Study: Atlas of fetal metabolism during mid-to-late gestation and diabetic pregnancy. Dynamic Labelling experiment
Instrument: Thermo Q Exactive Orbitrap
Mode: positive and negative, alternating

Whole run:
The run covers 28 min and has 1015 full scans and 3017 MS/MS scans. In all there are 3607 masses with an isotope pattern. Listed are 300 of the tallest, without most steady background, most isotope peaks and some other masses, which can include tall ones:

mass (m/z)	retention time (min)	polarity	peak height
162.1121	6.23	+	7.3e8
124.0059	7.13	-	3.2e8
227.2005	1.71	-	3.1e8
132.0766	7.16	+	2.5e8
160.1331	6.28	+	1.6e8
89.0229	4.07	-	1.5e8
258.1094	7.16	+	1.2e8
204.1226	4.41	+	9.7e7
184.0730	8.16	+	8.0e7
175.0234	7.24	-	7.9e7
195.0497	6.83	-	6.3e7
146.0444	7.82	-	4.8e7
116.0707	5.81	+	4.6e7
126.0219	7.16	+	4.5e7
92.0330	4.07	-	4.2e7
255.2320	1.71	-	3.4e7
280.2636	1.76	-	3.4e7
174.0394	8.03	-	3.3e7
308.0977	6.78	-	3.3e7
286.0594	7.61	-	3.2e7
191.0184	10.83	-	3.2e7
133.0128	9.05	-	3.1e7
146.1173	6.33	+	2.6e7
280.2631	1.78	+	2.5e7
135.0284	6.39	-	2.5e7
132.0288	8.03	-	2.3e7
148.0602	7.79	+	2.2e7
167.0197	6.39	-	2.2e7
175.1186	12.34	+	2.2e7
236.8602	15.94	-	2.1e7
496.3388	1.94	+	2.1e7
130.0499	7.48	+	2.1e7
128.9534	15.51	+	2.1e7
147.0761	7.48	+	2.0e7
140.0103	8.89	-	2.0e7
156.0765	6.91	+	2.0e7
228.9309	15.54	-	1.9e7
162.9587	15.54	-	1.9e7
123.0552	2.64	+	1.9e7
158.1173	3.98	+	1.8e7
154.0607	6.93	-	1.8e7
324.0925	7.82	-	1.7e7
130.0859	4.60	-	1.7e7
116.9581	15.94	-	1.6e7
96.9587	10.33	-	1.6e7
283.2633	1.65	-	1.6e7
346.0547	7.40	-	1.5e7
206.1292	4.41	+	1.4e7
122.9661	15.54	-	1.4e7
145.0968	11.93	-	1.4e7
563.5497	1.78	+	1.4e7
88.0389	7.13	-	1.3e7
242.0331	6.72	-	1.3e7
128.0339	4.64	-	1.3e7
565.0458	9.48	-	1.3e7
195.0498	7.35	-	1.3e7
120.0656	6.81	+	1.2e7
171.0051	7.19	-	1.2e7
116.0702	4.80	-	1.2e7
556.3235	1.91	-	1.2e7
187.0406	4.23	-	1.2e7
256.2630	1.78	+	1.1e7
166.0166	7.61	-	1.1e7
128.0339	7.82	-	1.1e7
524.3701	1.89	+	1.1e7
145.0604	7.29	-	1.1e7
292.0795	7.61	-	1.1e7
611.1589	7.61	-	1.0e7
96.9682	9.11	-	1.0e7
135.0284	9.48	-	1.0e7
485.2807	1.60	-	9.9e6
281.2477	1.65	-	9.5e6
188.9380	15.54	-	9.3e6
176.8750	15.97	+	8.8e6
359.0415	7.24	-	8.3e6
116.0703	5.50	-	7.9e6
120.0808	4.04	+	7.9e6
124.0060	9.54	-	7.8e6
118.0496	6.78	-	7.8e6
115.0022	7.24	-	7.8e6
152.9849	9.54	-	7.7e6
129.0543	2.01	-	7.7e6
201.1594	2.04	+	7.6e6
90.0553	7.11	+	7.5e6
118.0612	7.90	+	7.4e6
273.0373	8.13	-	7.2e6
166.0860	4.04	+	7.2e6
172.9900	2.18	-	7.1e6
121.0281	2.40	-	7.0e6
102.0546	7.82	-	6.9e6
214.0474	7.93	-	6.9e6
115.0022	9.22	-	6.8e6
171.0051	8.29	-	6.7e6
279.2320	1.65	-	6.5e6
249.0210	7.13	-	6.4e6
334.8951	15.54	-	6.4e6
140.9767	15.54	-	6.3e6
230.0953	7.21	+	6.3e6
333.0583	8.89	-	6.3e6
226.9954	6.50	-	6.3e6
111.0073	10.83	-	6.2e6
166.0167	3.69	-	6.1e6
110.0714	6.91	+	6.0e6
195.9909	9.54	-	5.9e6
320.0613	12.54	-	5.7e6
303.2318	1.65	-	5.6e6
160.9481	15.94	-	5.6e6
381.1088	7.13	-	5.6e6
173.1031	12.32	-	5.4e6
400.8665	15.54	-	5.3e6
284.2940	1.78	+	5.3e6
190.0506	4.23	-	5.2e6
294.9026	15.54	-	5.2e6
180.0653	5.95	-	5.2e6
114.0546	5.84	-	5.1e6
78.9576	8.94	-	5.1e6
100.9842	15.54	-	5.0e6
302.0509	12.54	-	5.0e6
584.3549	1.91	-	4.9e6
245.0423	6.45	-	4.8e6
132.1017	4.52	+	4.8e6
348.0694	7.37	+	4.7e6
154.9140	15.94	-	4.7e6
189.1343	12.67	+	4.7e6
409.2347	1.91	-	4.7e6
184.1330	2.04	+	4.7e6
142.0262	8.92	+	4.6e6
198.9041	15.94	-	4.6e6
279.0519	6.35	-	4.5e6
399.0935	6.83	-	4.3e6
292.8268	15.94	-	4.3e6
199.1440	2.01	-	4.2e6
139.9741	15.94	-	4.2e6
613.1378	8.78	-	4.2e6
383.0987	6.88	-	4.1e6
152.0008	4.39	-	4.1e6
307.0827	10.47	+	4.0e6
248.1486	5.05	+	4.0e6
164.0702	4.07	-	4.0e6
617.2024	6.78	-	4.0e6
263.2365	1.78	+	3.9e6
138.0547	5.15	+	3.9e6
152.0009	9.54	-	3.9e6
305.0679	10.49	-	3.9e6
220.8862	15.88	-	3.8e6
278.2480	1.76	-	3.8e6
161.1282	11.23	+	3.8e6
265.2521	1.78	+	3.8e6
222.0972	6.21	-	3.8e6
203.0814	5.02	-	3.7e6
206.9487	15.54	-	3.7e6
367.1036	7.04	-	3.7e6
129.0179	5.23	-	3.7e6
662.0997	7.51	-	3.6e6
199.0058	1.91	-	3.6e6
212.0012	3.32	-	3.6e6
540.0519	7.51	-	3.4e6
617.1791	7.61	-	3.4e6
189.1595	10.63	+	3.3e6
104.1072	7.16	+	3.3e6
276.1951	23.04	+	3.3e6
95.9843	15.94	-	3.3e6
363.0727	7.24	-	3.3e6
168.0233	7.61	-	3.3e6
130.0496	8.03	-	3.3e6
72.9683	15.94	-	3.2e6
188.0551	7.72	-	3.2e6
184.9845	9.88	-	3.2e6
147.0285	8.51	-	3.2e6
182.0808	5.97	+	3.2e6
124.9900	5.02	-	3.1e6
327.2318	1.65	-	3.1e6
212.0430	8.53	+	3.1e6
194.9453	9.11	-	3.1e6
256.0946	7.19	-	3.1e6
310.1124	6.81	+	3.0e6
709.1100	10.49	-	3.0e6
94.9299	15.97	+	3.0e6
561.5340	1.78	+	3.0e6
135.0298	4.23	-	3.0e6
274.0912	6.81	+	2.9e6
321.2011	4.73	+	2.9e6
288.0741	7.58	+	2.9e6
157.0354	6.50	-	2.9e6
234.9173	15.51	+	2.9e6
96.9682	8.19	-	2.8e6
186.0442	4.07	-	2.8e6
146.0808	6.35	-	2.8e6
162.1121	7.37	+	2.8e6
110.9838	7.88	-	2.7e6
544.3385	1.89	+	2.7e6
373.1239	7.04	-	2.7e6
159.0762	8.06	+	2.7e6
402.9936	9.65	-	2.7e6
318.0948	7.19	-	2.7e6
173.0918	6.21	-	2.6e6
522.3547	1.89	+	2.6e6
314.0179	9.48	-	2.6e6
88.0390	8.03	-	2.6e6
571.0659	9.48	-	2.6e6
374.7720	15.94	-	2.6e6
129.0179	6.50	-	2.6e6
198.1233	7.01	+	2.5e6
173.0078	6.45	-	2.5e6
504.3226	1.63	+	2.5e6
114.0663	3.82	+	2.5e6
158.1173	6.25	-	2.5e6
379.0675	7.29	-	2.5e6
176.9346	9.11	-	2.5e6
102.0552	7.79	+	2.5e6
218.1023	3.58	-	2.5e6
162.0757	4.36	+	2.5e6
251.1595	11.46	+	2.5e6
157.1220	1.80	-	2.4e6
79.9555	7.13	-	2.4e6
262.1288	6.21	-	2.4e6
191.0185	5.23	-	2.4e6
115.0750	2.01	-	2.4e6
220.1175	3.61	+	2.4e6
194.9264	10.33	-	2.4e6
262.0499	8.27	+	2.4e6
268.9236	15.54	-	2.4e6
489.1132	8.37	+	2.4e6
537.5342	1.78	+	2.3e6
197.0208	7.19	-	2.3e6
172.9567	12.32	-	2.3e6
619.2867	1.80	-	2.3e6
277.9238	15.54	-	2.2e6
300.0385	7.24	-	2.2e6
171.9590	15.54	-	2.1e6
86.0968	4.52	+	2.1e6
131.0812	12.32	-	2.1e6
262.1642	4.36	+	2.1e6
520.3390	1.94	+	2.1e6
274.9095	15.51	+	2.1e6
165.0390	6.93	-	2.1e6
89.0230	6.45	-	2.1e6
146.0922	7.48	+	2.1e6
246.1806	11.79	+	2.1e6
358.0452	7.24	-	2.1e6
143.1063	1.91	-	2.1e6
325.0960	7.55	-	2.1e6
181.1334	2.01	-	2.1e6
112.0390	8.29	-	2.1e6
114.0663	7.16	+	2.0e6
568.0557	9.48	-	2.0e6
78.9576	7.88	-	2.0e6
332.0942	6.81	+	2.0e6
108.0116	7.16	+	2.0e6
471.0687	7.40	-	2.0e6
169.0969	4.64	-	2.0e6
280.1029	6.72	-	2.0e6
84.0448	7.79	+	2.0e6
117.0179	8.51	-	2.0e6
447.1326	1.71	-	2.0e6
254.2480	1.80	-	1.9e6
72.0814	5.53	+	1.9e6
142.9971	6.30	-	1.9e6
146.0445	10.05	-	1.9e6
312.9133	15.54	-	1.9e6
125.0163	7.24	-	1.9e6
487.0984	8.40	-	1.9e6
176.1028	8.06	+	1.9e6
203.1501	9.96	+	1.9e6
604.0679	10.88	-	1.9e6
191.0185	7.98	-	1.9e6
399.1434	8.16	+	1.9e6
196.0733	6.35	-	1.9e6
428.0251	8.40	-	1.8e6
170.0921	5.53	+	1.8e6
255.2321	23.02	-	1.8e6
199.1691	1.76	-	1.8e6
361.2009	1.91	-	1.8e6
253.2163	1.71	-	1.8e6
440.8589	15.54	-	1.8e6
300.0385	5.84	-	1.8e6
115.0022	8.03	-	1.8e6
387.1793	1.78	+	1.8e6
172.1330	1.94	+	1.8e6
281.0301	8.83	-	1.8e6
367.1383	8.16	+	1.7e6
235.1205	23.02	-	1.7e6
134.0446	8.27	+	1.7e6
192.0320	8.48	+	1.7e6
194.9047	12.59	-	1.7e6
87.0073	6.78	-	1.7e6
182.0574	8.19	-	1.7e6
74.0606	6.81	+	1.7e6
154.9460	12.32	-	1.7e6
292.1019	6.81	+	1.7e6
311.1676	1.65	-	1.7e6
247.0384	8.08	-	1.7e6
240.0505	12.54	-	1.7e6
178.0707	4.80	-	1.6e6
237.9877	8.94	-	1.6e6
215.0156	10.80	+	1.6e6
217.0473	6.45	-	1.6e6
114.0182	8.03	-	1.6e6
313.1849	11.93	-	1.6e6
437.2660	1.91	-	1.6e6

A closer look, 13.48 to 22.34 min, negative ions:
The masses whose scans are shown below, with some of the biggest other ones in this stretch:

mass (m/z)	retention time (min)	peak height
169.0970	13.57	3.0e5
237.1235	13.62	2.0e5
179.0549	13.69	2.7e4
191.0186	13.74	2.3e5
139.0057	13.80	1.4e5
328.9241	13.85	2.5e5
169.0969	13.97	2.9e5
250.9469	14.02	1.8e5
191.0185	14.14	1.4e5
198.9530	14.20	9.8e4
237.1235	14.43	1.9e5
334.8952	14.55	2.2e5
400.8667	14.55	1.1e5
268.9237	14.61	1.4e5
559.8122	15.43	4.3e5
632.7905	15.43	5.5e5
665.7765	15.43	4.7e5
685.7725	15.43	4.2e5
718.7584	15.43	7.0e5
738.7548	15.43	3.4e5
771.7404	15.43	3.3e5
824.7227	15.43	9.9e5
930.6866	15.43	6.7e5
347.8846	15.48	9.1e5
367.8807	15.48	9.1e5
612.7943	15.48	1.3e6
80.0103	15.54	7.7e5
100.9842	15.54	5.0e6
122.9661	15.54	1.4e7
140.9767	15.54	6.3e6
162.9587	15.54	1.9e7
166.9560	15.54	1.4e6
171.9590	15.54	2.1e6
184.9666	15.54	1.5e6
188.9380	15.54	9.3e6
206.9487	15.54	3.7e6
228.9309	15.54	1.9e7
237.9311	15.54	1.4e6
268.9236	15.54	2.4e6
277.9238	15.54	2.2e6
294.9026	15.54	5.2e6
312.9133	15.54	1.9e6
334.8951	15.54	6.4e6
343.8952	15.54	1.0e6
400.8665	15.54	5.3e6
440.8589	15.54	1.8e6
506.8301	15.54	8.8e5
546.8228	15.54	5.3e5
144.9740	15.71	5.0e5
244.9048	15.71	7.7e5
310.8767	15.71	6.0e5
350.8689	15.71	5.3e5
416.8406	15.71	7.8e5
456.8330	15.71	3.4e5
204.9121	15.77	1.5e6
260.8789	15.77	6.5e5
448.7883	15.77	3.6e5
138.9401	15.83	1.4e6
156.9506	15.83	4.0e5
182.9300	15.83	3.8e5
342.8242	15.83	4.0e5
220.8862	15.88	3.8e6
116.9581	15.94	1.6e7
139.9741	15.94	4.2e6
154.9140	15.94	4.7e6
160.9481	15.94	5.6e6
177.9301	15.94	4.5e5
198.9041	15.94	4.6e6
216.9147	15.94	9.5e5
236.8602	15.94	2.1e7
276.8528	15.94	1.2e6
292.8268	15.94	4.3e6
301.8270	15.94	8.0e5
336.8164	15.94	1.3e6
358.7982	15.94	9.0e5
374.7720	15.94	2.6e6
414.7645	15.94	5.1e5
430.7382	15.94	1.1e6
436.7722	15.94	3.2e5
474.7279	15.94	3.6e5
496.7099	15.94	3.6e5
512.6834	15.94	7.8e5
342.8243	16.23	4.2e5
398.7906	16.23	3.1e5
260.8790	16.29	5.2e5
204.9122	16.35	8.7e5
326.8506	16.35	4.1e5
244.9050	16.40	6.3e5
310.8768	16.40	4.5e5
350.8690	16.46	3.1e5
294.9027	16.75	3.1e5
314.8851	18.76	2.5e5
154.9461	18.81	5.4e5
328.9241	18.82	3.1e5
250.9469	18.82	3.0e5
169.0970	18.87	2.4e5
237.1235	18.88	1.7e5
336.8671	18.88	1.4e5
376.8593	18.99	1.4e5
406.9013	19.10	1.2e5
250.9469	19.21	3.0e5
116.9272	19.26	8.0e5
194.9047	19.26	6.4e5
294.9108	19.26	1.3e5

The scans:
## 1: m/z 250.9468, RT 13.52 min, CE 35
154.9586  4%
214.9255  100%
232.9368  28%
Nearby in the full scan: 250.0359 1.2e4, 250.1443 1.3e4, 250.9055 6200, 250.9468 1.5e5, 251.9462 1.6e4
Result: Reads as inorganic or metal-containing ion. Confidence 0.80.

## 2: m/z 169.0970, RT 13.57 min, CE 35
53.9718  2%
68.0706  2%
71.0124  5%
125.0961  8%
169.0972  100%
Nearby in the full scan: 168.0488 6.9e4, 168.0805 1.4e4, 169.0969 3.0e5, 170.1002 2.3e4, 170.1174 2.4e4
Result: Ion formula C8H13N2O2-; adduct and structure open. A better scan would help confirm this.

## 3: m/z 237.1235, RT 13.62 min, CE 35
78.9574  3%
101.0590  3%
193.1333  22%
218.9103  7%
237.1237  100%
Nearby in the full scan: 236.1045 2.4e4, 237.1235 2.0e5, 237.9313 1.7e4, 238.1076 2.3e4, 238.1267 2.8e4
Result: Tentative composition C12H17N2O3-. A better scan would help confirm this.

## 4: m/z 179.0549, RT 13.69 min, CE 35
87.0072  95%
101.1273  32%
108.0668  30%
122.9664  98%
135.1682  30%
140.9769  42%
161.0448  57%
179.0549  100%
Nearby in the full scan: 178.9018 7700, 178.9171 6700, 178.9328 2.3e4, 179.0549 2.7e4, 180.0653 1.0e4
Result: Tentative composition C6H11O6-. Much of the strong signal is not assigned to this ion. The spectrum may be mixed.

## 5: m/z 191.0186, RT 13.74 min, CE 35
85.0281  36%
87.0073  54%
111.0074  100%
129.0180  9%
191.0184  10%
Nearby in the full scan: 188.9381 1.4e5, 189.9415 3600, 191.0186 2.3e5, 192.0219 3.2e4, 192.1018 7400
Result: Ion formula C6H7O7-; adduct and structure open. A better scan would help confirm this.

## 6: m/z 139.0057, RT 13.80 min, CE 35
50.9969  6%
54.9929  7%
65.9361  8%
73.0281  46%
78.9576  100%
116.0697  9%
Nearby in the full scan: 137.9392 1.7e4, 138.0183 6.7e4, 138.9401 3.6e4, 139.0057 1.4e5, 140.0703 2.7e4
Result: Reads as inorganic or metal-containing ion. A better scan would help confirm this. Confidence 0.78.

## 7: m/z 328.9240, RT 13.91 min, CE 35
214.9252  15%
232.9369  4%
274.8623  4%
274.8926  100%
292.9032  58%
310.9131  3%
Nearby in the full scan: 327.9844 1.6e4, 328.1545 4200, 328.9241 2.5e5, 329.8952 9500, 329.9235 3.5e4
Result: Reads as inorganic or metal-containing ion. Confidence 0.80.

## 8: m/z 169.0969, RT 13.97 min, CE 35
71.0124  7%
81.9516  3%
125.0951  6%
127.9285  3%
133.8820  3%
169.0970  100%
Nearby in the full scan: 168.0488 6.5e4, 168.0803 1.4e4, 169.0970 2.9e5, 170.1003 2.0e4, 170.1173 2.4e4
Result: Tentative composition C8H13N2O2-. This spectrum alone may not be enough to confirm it.

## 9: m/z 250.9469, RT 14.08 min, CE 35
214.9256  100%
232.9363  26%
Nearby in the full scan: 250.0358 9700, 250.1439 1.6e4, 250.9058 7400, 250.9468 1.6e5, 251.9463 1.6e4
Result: Reads as inorganic or metal-containing ion. Confidence 0.80.

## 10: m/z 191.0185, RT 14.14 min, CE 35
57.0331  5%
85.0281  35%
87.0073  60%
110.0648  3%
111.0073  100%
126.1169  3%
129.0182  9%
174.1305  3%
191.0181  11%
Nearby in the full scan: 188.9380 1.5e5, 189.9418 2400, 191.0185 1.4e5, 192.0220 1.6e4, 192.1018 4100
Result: Ion formula C6H7O7-; adduct and structure open. A better scan would help confirm this.

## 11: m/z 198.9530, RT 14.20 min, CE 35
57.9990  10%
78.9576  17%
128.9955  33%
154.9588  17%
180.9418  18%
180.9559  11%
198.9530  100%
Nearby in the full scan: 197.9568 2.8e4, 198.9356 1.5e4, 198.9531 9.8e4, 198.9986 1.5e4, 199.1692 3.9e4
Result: Reads as inorganic or metal-containing ion. Confidence 0.80. The spectrum may be mixed.

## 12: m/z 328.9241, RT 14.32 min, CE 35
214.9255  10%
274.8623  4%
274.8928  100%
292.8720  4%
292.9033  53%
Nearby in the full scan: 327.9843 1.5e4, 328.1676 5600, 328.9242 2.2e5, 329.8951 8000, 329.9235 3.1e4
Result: Reads as inorganic or metal-containing ion. Confidence 0.80.

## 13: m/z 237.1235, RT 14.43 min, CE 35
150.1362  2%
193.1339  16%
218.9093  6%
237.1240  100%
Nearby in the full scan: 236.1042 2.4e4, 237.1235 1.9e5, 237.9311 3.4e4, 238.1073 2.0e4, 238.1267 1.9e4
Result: Tentative composition C12H17N2O3-. Confidence 0.55.
Peak formulas, by exact mass: 193.1339 C11H17N2O- loss of CO2 | 237.1240 C12H17N2O3- precursor

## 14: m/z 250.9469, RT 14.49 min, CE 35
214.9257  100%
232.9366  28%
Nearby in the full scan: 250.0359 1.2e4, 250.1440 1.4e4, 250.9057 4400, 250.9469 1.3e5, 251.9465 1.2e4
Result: Reads as inorganic or metal-containing ion. A better scan would help confirm this. Confidence 0.78.

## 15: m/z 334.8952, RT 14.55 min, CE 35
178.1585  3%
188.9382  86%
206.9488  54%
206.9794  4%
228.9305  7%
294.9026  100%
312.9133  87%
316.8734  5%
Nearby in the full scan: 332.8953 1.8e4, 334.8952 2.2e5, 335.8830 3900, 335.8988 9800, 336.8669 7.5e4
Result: Reads as inorganic or metal-containing ion. Confidence 0.80.

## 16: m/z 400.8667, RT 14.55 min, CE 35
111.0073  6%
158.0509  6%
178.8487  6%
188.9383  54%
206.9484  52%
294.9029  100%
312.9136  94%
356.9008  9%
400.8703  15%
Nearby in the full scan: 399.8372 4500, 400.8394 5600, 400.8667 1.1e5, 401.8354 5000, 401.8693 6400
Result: Reads as inorganic or metal-containing ion. Confidence 0.80.

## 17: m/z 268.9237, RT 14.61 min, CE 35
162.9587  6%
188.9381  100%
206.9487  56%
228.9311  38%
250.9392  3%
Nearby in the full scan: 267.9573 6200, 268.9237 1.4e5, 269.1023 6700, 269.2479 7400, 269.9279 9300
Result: Reads as inorganic or metal-containing ion. Confidence 0.80.

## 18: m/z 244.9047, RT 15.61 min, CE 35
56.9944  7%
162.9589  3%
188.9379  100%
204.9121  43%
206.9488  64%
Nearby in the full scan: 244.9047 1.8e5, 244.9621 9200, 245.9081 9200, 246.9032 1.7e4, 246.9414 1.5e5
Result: Reads as inorganic or metal-containing ion. Confidence 0.80.

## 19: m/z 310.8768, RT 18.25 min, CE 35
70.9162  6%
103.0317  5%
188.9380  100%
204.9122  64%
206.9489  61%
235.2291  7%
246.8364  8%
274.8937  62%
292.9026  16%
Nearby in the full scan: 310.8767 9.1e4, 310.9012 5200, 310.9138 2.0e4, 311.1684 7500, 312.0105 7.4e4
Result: Reads as inorganic or metal-containing ion. Confidence 0.80.

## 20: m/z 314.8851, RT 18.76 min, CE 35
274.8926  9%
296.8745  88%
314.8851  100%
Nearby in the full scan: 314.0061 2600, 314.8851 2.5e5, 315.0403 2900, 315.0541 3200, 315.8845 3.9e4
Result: Reads as inorganic or metal-containing ion. Confidence 0.65.

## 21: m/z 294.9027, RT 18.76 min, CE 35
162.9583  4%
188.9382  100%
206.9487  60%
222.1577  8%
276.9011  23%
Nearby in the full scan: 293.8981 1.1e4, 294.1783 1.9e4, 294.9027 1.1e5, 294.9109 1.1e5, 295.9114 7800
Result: Reads as inorganic or metal-containing ion. Confidence 0.80. The spectrum may be mixed.

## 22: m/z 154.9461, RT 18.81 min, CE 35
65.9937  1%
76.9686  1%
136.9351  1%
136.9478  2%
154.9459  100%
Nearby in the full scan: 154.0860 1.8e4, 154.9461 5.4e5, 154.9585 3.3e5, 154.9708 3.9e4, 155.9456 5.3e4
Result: Reads as inorganic or metal-containing ion. A better scan would help confirm this. Confidence 0.77.

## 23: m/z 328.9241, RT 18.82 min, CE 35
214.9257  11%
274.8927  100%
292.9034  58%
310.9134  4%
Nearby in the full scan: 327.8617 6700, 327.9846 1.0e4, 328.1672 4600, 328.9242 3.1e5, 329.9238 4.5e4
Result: Reads as inorganic or metal-containing ion. Confidence 0.80.

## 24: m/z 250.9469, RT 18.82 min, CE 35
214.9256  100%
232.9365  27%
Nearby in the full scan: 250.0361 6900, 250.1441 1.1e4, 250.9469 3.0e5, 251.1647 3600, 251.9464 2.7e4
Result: Reads as inorganic or metal-containing ion. Confidence 0.80.

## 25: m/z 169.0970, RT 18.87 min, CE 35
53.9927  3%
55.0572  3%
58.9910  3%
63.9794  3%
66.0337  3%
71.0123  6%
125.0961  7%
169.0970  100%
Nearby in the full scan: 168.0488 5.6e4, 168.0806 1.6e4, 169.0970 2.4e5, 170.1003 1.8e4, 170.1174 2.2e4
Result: Tentative composition C8H13N2O2-. This spectrum alone may not be enough to confirm it.

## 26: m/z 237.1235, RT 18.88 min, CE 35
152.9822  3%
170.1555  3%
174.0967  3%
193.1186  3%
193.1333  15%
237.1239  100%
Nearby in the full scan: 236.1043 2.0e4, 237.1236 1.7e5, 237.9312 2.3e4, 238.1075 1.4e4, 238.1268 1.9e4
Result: Tentative composition C12H17N2O3-. A better scan would help confirm this.

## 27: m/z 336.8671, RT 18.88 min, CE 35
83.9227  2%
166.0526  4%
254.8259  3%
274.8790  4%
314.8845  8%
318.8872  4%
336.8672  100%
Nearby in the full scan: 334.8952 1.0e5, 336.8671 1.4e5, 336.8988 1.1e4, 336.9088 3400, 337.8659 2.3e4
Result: Reads as inorganic or metal-containing ion. A better scan would help confirm this. Confidence 0.78.

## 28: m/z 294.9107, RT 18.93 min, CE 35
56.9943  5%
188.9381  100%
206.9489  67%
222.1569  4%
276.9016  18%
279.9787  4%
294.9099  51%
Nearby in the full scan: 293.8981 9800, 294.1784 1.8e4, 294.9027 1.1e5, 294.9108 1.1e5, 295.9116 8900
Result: Reads as inorganic or metal-containing ion. Confidence 0.80. The spectrum may be mixed.

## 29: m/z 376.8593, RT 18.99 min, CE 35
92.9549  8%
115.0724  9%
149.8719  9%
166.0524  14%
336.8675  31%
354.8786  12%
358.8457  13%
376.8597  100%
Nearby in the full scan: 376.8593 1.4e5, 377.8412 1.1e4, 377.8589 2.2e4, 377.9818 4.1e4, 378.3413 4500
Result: Reads as inorganic or metal-containing ion. Confidence 0.80.

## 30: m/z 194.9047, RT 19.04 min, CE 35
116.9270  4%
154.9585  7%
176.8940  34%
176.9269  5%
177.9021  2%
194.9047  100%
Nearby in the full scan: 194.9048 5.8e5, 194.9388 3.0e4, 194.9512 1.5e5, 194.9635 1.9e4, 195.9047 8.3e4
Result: Reads as inorganic or metal-containing ion. Confidence 0.80.

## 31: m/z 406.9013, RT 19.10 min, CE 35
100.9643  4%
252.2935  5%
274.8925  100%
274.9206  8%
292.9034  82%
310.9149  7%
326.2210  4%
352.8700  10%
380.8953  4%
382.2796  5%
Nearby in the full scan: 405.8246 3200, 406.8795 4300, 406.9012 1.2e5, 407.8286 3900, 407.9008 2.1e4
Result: Reads as inorganic or metal-containing ion. Confidence 0.80.

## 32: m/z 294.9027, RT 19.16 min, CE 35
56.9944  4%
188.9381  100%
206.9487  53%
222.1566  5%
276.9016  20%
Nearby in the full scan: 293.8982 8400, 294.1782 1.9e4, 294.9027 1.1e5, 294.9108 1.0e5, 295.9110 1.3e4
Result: Reads as inorganic or metal-containing ion. Confidence 0.80. The spectrum may be mixed.

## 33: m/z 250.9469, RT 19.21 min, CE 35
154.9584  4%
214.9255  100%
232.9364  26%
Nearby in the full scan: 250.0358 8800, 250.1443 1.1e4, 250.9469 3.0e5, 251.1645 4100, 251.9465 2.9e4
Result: Reads as inorganic or metal-containing ion. Confidence 0.80.

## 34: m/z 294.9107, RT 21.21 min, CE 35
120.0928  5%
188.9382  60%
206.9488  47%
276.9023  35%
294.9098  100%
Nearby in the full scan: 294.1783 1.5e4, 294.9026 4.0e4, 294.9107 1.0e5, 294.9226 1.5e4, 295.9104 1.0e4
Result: Reads as inorganic or metal-containing ion. Confidence 0.80.

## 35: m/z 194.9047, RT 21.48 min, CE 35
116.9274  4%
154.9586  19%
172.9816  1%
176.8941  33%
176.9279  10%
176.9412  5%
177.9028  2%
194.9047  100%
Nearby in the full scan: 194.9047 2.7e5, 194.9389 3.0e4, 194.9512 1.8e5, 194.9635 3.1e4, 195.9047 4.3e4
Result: Reads as inorganic or metal-containing ion. Confidence 0.80.

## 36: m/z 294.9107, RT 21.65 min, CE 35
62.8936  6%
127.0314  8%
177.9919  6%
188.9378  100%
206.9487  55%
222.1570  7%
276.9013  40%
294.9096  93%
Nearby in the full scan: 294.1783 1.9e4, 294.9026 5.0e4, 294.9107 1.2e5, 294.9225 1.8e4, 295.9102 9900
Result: Reads as inorganic or metal-containing ion. Confidence 0.80.

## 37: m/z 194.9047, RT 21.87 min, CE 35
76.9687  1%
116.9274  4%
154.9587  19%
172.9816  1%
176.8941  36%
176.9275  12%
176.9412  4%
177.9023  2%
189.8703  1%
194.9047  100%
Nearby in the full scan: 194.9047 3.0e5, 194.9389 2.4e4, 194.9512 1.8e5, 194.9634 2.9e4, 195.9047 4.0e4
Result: Reads as inorganic or metal-containing ion. Confidence 0.80.

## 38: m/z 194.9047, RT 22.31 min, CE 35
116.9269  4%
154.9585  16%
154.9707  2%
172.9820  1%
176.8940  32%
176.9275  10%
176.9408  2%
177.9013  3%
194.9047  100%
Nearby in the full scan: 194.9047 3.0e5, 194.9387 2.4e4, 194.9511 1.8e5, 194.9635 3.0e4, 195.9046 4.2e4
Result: Reads as inorganic or metal-containing ion. Confidence 0.80.

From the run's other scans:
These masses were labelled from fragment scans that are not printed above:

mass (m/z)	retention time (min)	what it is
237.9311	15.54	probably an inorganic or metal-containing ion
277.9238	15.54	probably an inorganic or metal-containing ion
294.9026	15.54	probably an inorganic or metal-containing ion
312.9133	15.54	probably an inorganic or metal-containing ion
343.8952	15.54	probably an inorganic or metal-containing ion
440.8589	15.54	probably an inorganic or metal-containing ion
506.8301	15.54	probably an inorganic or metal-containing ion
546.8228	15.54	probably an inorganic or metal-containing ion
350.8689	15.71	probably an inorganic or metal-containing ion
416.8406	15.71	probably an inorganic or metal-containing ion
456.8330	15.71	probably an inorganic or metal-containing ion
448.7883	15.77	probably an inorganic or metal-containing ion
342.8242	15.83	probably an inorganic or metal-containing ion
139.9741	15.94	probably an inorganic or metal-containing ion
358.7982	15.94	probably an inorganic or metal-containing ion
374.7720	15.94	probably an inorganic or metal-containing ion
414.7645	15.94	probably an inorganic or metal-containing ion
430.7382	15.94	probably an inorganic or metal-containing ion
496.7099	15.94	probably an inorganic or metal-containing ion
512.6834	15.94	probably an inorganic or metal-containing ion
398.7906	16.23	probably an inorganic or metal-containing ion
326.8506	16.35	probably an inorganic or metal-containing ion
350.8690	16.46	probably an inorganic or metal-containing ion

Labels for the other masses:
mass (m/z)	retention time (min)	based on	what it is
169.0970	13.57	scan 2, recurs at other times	probably C8H13N2O2- (perhaps background, or a peak's tail)
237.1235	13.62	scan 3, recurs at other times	tentatively C12H17N2O3- (perhaps background, or a peak's tail)
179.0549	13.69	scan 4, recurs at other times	tentatively C6H11O6- (the spectrum may be mixed) (perhaps background, or a peak's tail)
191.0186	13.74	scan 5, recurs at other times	probably C6H7O7- (perhaps background, or a peak's tail)
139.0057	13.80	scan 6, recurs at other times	probably an inorganic or metal-containing ion (perhaps background, or a peak's tail)
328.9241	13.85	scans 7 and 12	probably an inorganic or metal-containing ion
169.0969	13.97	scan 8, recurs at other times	tentatively C8H13N2O2- (perhaps background, or a peak's tail)
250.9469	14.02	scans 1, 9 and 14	probably an inorganic or metal-containing ion
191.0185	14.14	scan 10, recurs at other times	probably C6H7O7- (perhaps background, or a peak's tail)
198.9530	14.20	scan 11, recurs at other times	probably an inorganic or metal-containing ion (perhaps background, or a peak's tail)
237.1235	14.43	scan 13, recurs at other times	tentatively C12H17N2O3- (perhaps background, or a peak's tail)
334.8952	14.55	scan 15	probably an inorganic or metal-containing ion
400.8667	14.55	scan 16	probably an inorganic or metal-containing ion
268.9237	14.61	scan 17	probably an inorganic or metal-containing ion
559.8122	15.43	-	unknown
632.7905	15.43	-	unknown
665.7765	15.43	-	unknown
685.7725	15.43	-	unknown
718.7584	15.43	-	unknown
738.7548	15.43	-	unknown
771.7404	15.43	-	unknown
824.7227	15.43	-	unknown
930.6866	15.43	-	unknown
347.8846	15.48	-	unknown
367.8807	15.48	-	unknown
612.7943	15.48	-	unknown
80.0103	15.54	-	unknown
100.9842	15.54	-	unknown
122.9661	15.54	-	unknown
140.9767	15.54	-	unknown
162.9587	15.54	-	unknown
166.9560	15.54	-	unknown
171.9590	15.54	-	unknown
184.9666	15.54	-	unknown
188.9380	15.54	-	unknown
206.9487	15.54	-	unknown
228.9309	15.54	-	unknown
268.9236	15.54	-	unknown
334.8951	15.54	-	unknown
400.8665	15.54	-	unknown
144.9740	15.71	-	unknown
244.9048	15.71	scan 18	probably an inorganic or metal-containing ion
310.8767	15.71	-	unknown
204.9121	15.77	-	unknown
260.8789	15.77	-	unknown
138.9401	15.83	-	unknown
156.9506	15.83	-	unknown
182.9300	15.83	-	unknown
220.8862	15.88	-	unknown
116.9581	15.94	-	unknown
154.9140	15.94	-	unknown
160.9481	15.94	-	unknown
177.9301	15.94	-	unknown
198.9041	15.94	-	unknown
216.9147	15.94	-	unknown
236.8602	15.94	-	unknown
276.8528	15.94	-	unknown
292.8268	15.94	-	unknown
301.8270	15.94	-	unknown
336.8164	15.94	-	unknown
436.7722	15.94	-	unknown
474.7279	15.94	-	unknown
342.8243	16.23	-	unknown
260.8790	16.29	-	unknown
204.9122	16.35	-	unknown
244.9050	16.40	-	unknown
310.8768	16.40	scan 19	probably an inorganic or metal-containing ion
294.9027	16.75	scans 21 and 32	probably an inorganic or metal-containing ion
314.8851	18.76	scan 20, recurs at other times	probably an inorganic or metal-containing ion (perhaps background, or a peak's tail)
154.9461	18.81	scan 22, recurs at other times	probably an inorganic or metal-containing ion (perhaps background, or a peak's tail)
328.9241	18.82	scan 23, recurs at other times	probably an inorganic or metal-containing ion (perhaps background, or a peak's tail)
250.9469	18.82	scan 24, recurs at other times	probably an inorganic or metal-containing ion (perhaps background, or a peak's tail)
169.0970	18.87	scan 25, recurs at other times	tentatively C8H13N2O2- (perhaps background, or a peak's tail)
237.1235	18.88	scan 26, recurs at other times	tentatively C12H17N2O3- (perhaps background, or a peak's tail)
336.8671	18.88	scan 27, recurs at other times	probably an inorganic or metal-containing ion (perhaps background, or a peak's tail)
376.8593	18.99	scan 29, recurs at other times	probably an inorganic or metal-containing ion (perhaps background, or a peak's tail)
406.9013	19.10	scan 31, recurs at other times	probably an inorganic or metal-containing ion (perhaps background, or a peak's tail)
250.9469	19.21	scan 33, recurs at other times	probably an inorganic or metal-containing ion (perhaps background, or a peak's tail)
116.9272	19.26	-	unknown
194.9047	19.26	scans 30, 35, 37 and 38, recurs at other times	probably an inorganic or metal-containing ion (perhaps background, or a peak's tail)
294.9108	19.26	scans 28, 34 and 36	probably an inorganic or metal-containing ion